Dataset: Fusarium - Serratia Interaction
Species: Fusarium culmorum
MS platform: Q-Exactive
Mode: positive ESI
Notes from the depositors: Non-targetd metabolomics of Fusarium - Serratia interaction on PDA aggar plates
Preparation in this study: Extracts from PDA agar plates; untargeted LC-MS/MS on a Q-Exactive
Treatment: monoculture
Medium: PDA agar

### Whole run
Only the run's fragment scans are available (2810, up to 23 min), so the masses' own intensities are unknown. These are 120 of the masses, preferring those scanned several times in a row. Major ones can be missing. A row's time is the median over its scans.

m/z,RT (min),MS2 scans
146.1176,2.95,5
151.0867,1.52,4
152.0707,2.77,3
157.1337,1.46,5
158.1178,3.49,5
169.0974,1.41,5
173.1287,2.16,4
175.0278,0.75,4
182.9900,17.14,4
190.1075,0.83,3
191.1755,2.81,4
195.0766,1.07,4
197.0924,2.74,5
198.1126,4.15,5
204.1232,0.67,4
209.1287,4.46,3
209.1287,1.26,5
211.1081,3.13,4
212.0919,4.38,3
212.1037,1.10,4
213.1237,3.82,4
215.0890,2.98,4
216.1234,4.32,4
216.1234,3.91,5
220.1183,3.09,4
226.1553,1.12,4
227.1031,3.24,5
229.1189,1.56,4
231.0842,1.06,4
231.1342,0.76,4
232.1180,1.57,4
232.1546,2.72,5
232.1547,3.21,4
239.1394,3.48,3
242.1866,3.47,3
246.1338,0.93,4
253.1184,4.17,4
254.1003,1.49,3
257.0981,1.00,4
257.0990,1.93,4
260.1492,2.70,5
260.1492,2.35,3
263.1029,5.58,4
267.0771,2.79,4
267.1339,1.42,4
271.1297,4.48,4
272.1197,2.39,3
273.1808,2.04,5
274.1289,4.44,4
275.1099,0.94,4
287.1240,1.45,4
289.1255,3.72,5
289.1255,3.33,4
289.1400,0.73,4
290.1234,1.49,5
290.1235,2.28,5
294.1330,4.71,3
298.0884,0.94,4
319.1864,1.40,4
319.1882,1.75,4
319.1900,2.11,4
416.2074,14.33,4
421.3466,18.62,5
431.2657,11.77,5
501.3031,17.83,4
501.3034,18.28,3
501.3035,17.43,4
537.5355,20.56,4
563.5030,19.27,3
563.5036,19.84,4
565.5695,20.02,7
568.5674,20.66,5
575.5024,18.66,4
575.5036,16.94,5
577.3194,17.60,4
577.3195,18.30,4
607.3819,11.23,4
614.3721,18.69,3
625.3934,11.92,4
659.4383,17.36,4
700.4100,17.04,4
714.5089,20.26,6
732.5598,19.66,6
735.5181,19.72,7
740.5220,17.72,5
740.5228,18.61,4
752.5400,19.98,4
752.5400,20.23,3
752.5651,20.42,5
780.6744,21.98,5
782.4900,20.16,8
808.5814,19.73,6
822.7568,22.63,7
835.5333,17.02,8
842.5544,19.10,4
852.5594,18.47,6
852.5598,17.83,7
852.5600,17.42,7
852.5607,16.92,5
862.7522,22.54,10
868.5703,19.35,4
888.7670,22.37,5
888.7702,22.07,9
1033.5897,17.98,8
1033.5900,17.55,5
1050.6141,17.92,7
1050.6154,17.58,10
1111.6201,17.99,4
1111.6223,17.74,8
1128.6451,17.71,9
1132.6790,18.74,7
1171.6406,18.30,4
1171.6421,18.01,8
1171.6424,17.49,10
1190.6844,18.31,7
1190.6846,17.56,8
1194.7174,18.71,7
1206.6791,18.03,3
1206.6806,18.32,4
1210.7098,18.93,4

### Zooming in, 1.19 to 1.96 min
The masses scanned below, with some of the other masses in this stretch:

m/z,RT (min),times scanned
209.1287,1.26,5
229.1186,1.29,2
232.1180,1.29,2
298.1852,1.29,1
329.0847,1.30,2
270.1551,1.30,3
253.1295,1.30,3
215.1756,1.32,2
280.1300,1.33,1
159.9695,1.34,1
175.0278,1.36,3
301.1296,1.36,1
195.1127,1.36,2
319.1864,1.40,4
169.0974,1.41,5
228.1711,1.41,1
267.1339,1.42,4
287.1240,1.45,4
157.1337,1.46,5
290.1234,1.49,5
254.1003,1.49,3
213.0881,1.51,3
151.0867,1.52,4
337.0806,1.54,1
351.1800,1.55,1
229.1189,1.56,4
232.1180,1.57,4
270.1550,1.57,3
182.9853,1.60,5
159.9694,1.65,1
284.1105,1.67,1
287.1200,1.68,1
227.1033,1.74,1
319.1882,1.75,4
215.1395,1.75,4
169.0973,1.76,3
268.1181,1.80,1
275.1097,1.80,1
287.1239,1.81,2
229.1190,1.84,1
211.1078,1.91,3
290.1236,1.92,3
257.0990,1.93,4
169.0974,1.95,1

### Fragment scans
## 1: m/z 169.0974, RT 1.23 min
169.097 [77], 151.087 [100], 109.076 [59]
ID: Likely formula C8H12N2O2 ([M+H]+, ion C8H13N2O2+). Likely class: Azoles.
Assigned peaks:
  169.097 C8H13N2O2+ (precursor)
  151.087 C8H11N2O+
  109.076 C6H9N2+

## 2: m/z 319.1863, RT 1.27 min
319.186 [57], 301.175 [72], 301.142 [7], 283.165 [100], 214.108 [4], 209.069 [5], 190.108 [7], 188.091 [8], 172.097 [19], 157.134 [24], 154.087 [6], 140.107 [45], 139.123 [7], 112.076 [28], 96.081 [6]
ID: Likely formula C14H26N2O6 ([M+H]+, ion C14H27N2O6+).
Assigned peaks:
  319.186 C14H27N2O6+ (precursor)
  301.175 C14H25N2O5+
  283.165 C14H23N2O4+
  214.108 C10H16NO4+
  190.108 C8H16NO4+
  188.091 C8H14NO4+
  172.097 C8H14NO3+
  157.134 C8H17N2O+
  154.087 C8H12NO2+
  140.107 C8H14NO+
  139.123 C8H15N2+
  112.076 C6H10NO+
  96.081 C6H10N+

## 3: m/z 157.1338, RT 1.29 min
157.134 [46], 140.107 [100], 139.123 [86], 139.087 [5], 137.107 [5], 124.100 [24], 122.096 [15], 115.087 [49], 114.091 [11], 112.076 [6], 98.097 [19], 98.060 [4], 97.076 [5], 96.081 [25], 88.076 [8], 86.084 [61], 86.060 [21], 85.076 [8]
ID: Ion formula C8H17N2O+; adduct and structure open.
Assigned peaks:
  157.134 C8H17N2O+ (precursor)
  140.107 C8H14NO+
  139.123 C8H15N2+
  122.096 C8H12N+
  115.087 C5H11N2O+
  114.091 C6H12NO+
  112.076 C6H10NO+
  98.097 C6H12N+
  98.060 C5H8NO+
  97.076 C5H9N2+
  96.081 C6H10N+
  88.076 C4H10NO+
  86.060 C4H8NO+
  85.076 C4H9N2+

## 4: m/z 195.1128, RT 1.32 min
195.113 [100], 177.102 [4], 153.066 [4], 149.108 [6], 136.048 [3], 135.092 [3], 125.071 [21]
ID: Ion formula C10H15N2O2+; adduct and structure open.
Ranked candidates for C10H14N2O2 [M+H]+:
  O=C1C2CCCN2C(=O)C2CCCN12 0.47
  C=CCC1NC(=O)C2CCCN2C1=O 0.15
  3,6-bis(prop-2-enyl)piperazine-2,5-dione, C=CCC1NC(=O)C(CC=C)NC1=O 0.06
  something else 0.32
Assigned peaks:
  195.113 C10H15N2O2+ (precursor)
  177.102 C10H13N2O+
  153.066 C7H9N2O2+
  149.108 C9H13N2+
  135.092 C8H11N2+
  125.071 C6H9N2O+

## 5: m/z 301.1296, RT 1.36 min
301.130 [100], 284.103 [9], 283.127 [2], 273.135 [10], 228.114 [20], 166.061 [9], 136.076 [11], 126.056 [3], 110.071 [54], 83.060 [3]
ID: Likely formula C15H16N4O3 ([M+H]+, ion C15H17N4O3+). Likely class: Carboxylic acids and derivatives.
Ranked candidates:
  O=C1NC(Cc2cnc[nH]2)C(=O)NC1Cc1ccc(O)cc1 as [M+H]+ (in silico) 0.19
  YH dipeptide, NC(Cc1ccc(O)cc1)C(=O)NC(Cc1cnc[nH]1)C(=O)O as [M+H-H2O]+ 0.05
  something else 0.76
Assigned peaks:
  301.130 C15H17N4O3+ (precursor)
  284.103 C15H14N3O3+
  273.135 C14H17N4O2+
  228.114 C13H14N3O+
  166.061 C7H8N3O2+
  136.076 C8H10NO+
  126.056 C6H8NO2+
  110.071 C5H8N3+
  83.060 C4H7N2+

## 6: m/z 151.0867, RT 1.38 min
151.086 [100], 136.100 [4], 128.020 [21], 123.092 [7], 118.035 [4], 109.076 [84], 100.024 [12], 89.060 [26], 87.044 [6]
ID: Ion formula C8H11N2O+; adduct and structure open.
Ranked candidates:
  3-(1,5-dimethylpyrazol-3-yl)propanoic acid, Cc1cc(CCC(=O)O)nn1C as [M+H-H2O]+ 0.04
  2-Acetyl-3,6-dimethylpyrazine, CC(=O)c1nc(C)cnc1C as [M+H]+ 0.04
  2-Acetyl-3,5-dimethylpyrazine, CC(=O)c1ncc(C)nc1C as [M+H]+ 0.03
  something else 0.89
Assigned peaks:
  151.086 C8H11N2O+ (precursor)
  123.092 C7H11N2+
  109.076 C6H9N2+

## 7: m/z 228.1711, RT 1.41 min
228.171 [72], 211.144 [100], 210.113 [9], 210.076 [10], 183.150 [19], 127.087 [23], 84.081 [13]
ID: Likely formula C11H21N3O2 ([M+H]+, ion C11H22N3O2+).
Ranked candidates for C11H21N3O2 [M+H]+:
  3-(4-aminobutyl)-6-propan-2-ylpiperazine-2,5-dione, CC(C)C1NC(=O)C(CCCCN)NC1=O (in silico) 0.18
  something else 0.82
Assigned peaks:
  228.171 C11H22N3O2+ (precursor)
  211.144 C11H19N2O2+
  183.150 C10H19N2O+
  127.087 C6H11N2O+
  84.081 C5H10N+

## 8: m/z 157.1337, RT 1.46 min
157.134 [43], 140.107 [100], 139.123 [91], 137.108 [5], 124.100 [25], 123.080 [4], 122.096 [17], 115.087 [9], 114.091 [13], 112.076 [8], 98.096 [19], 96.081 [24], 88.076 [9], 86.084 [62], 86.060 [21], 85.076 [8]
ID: Ion formula C8H17N2O+; adduct and structure open.
Assigned peaks:
  157.134 C8H17N2O+ (precursor)
  140.107 C8H14NO+
  139.123 C8H15N2+
  122.096 C8H12N+
  115.087 C5H11N2O+
  114.091 C6H12NO+
  112.076 C6H10NO+
  98.096 C6H12N+
  96.081 C6H10N+
  88.076 C4H10NO+
  86.060 C4H8NO+
  85.076 C4H9N2+

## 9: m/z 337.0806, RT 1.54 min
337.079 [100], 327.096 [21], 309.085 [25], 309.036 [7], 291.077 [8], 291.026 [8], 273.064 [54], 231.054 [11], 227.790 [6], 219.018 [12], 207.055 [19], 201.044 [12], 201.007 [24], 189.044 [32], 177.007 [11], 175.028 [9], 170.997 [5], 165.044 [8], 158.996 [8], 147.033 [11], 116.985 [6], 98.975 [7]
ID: Mass differences fit CO to 309.085, CH2O2 + H2O to 273.064, C6H10O5 to 175.028.

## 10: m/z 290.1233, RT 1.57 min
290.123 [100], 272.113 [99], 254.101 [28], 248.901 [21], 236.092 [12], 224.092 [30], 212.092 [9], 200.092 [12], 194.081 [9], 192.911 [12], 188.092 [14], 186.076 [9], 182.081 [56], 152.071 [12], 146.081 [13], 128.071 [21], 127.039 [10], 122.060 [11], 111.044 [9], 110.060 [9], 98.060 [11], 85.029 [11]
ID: Ion formula C12H20NO7+; adduct and structure open.
Assigned peaks:
  290.123 C12H20NO7+ (precursor)
  272.113 C12H18NO6+
  236.092 C12H14NO4+
  224.092 C11H14NO4+
  212.092 C10H14NO4+
  200.092 C9H14NO4+
  194.081 C10H12NO3+
  188.092 C8H14NO4+
  186.076 C8H12NO4+
  182.081 C9H12NO3+
  152.071 C8H10NO2+
  146.081 C6H12NO3+
  128.071 C6H10NO2+
  127.039 C6H7O3+
  122.060 C7H8NO+
  111.044 C6H7O2+
  110.060 C6H8NO+
  98.060 C5H8NO+
  85.029 C4H5O2+

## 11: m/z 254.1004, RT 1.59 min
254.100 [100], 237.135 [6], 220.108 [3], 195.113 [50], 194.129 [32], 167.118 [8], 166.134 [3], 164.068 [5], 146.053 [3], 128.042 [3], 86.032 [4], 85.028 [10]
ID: Ion formula C10H17NNaO5+; adduct and structure open. This ion alone may not settle the call.

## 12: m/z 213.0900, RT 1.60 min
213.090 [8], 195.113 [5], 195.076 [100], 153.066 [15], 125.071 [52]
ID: Tentative composition C9H13N2O4+.
Assigned peaks:
  195.076 C9H11N2O3+
  153.066 C7H9N2O2+
  125.071 C6H9N2O+

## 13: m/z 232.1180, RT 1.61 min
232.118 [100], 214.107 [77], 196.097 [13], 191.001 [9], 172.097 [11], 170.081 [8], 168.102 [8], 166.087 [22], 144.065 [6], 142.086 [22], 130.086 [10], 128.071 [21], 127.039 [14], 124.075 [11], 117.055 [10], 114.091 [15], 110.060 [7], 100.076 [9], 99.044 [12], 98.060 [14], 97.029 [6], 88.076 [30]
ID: Ion formula C10H18NO5+; adduct and structure open.
Assigned peaks:
  232.118 C10H18NO5+ (precursor)
  214.107 C10H16NO4+
  196.097 C10H14NO3+
  172.097 C8H14NO3+
  170.081 C8H12NO3+
  168.102 C9H14NO2+
  166.087 C9H12NO2+
  144.065 C6H10NO3+
  142.086 C7H12NO2+
  130.086 C6H12NO2+
  128.071 C6H10NO2+
  127.039 C6H7O3+
  124.075 C7H10NO+
  117.055 C5H9O3+
  114.091 C6H12NO+
  110.060 C6H8NO+
  100.076 C5H10NO+
  99.044 C5H7O2+
  98.060 C5H8NO+
  97.029 C5H5O2+
  88.076 C4H10NO+

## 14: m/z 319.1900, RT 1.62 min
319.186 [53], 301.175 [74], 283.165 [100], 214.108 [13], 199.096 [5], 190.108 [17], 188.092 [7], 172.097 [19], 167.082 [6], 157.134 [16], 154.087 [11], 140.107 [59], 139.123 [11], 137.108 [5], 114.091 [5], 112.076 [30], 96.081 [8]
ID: Fragments with one fitting formula: 157.134 C8H17N2O+, 154.087 C8H12NO2+, 140.107 C8H14NO+, 139.123 C8H15N2+, 112.076 C6H10NO+, 96.081 C6H10N+.

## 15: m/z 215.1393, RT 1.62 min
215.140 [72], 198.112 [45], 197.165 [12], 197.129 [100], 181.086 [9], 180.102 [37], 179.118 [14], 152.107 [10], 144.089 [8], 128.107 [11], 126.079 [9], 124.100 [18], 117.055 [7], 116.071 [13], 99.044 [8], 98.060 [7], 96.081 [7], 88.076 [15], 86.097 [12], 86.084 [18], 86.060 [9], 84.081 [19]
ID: Likely formula C10H18N2O3 ([M+H]+, ion C10H19N2O3+).
Assigned peaks:
  215.140 C10H19N2O3+ (precursor)
  198.112 C10H16NO3+
  197.129 C10H17N2O2+
  180.102 C10H14NO2+
  179.118 C10H15N2O+
  152.107 C9H14NO+
  128.107 C7H14NO+
  117.055 C5H9O3+
  116.071 C5H10NO2+
  99.044 C5H7O2+
  98.060 C5H8NO+
  96.081 C6H10N+
  88.076 C4H10NO+
  86.097 C5H12N+
  86.060 C4H8NO+
  84.081 C5H10N+

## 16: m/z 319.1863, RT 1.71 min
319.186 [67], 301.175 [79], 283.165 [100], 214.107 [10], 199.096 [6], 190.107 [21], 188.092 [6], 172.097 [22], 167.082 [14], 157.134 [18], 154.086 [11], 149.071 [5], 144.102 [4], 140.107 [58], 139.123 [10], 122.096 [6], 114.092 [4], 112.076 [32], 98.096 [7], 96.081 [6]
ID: Likely formula C14H26N2O6 ([M+H]+, ion C14H27N2O6+).
Assigned peaks:
  319.186 C14H27N2O6+ (precursor)
  301.175 C14H25N2O5+
  283.165 C14H23N2O4+
  214.107 C10H16NO4+
  199.096 C10H15O4+
  190.107 C8H16NO4+
  188.092 C8H14NO4+
  172.097 C8H14NO3+
  167.082 C8H11N2O2+
  157.134 C8H17N2O+
  154.086 C8H12NO2+
  149.071 C8H9N2O+
  144.102 C7H14NO2+
  140.107 C8H14NO+
  139.123 C8H15N2+
  122.096 C8H12N+
  114.092 C6H12NO+
  112.076 C6H10NO+
  98.096 C6H12N+
  96.081 C6H10N+

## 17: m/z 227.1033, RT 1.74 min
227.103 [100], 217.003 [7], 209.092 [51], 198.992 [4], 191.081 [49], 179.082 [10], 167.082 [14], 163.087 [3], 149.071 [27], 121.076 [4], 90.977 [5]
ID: Likely formula C10H14N2O4 ([M+H]+, ion C10H15N2O4+).
Assigned peaks:
  227.103 C10H15N2O4+ (precursor)
  209.092 C10H13N2O3+
  191.081 C10H11N2O2+
  179.082 C9H11N2O2+
  167.082 C8H11N2O2+
  163.087 C9H11N2O+
  149.071 C8H9N2O+
  121.076 C7H9N2+

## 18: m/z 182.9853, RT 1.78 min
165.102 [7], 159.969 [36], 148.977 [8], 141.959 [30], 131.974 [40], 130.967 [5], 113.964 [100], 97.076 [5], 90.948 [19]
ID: Reads as inorganic or metal-containing ion.

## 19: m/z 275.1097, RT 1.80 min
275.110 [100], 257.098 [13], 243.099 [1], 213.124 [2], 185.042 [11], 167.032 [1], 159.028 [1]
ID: Ion formula C10H20NaO7+; adduct and structure open. A better scan would help confirm this.

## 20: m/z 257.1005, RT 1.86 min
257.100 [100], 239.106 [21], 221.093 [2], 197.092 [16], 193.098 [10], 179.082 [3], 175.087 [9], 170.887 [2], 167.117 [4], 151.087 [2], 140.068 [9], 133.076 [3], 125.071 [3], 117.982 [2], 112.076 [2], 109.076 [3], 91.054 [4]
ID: Fragments with one fitting formula: 151.087 C8H11N2O+, 133.076 C8H9N2+, 112.076 C6H10NO+, 109.076 C6H9N2+, 91.054 C7H7+.

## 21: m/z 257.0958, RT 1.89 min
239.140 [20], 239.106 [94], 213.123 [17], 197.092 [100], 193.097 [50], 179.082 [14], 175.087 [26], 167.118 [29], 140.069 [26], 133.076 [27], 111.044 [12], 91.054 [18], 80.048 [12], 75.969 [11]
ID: Fragments with one fitting formula: 167.118 C9H15N2O+, 133.076 C8H9N2+, 111.044 C6H7O2+, 91.054 C7H7+.

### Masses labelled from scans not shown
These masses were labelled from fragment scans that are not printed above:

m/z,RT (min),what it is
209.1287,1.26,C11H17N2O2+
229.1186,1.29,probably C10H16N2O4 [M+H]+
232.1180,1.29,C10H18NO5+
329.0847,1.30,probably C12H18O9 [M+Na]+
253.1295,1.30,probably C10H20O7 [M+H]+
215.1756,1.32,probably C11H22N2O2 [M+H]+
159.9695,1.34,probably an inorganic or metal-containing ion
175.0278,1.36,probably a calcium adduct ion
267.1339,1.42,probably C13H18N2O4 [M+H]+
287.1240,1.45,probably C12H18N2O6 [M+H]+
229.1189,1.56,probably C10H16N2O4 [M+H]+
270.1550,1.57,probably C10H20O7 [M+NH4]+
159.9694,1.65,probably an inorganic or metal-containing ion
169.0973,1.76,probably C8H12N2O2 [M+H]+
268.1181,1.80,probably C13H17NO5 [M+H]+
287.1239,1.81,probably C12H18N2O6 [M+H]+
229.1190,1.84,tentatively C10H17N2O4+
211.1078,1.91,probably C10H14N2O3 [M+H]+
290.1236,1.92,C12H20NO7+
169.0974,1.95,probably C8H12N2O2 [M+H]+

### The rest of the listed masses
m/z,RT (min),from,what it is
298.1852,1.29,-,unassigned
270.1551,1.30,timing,probably [M+NH4]+ of the molecule that gives 253.1295 (C10H20O7)
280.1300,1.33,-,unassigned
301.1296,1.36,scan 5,probably C15H16N4O3 [M+H]+
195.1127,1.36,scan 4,C10H15N2O2+
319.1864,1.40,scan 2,probably C14H26N2O6 [M+H]+
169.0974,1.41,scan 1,probably C8H12N2O2 [M+H]+
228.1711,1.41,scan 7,probably C11H21N3O2 [M+H]+
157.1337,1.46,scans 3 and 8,C8H17N2O+
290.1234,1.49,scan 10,C12H20NO7+
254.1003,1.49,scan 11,probably C10H17NNaO5+
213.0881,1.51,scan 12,tentatively C9H13N2O4+
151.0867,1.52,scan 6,C8H11N2O+
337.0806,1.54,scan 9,unassigned
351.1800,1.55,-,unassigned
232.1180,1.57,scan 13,C10H18NO5+
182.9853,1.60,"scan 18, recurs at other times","probably an inorganic or metal-containing ion (perhaps background, or a peak's tail)"
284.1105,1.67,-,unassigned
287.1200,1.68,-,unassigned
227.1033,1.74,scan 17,probably C10H14N2O4 [M+H]+
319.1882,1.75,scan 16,probably C14H26N2O6 [M+H]+
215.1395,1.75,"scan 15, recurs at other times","probably C10H18N2O3 [M+H]+ (perhaps background, or a peak's tail)"
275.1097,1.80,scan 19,probably C10H20NaO7+
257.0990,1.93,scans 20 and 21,unassigned

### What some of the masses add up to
- At 1.30 min, 2 masses probably come from one molecule, C10H20O7: 253.1295 [M+H]+ and 270.1551 [M+NH4]+.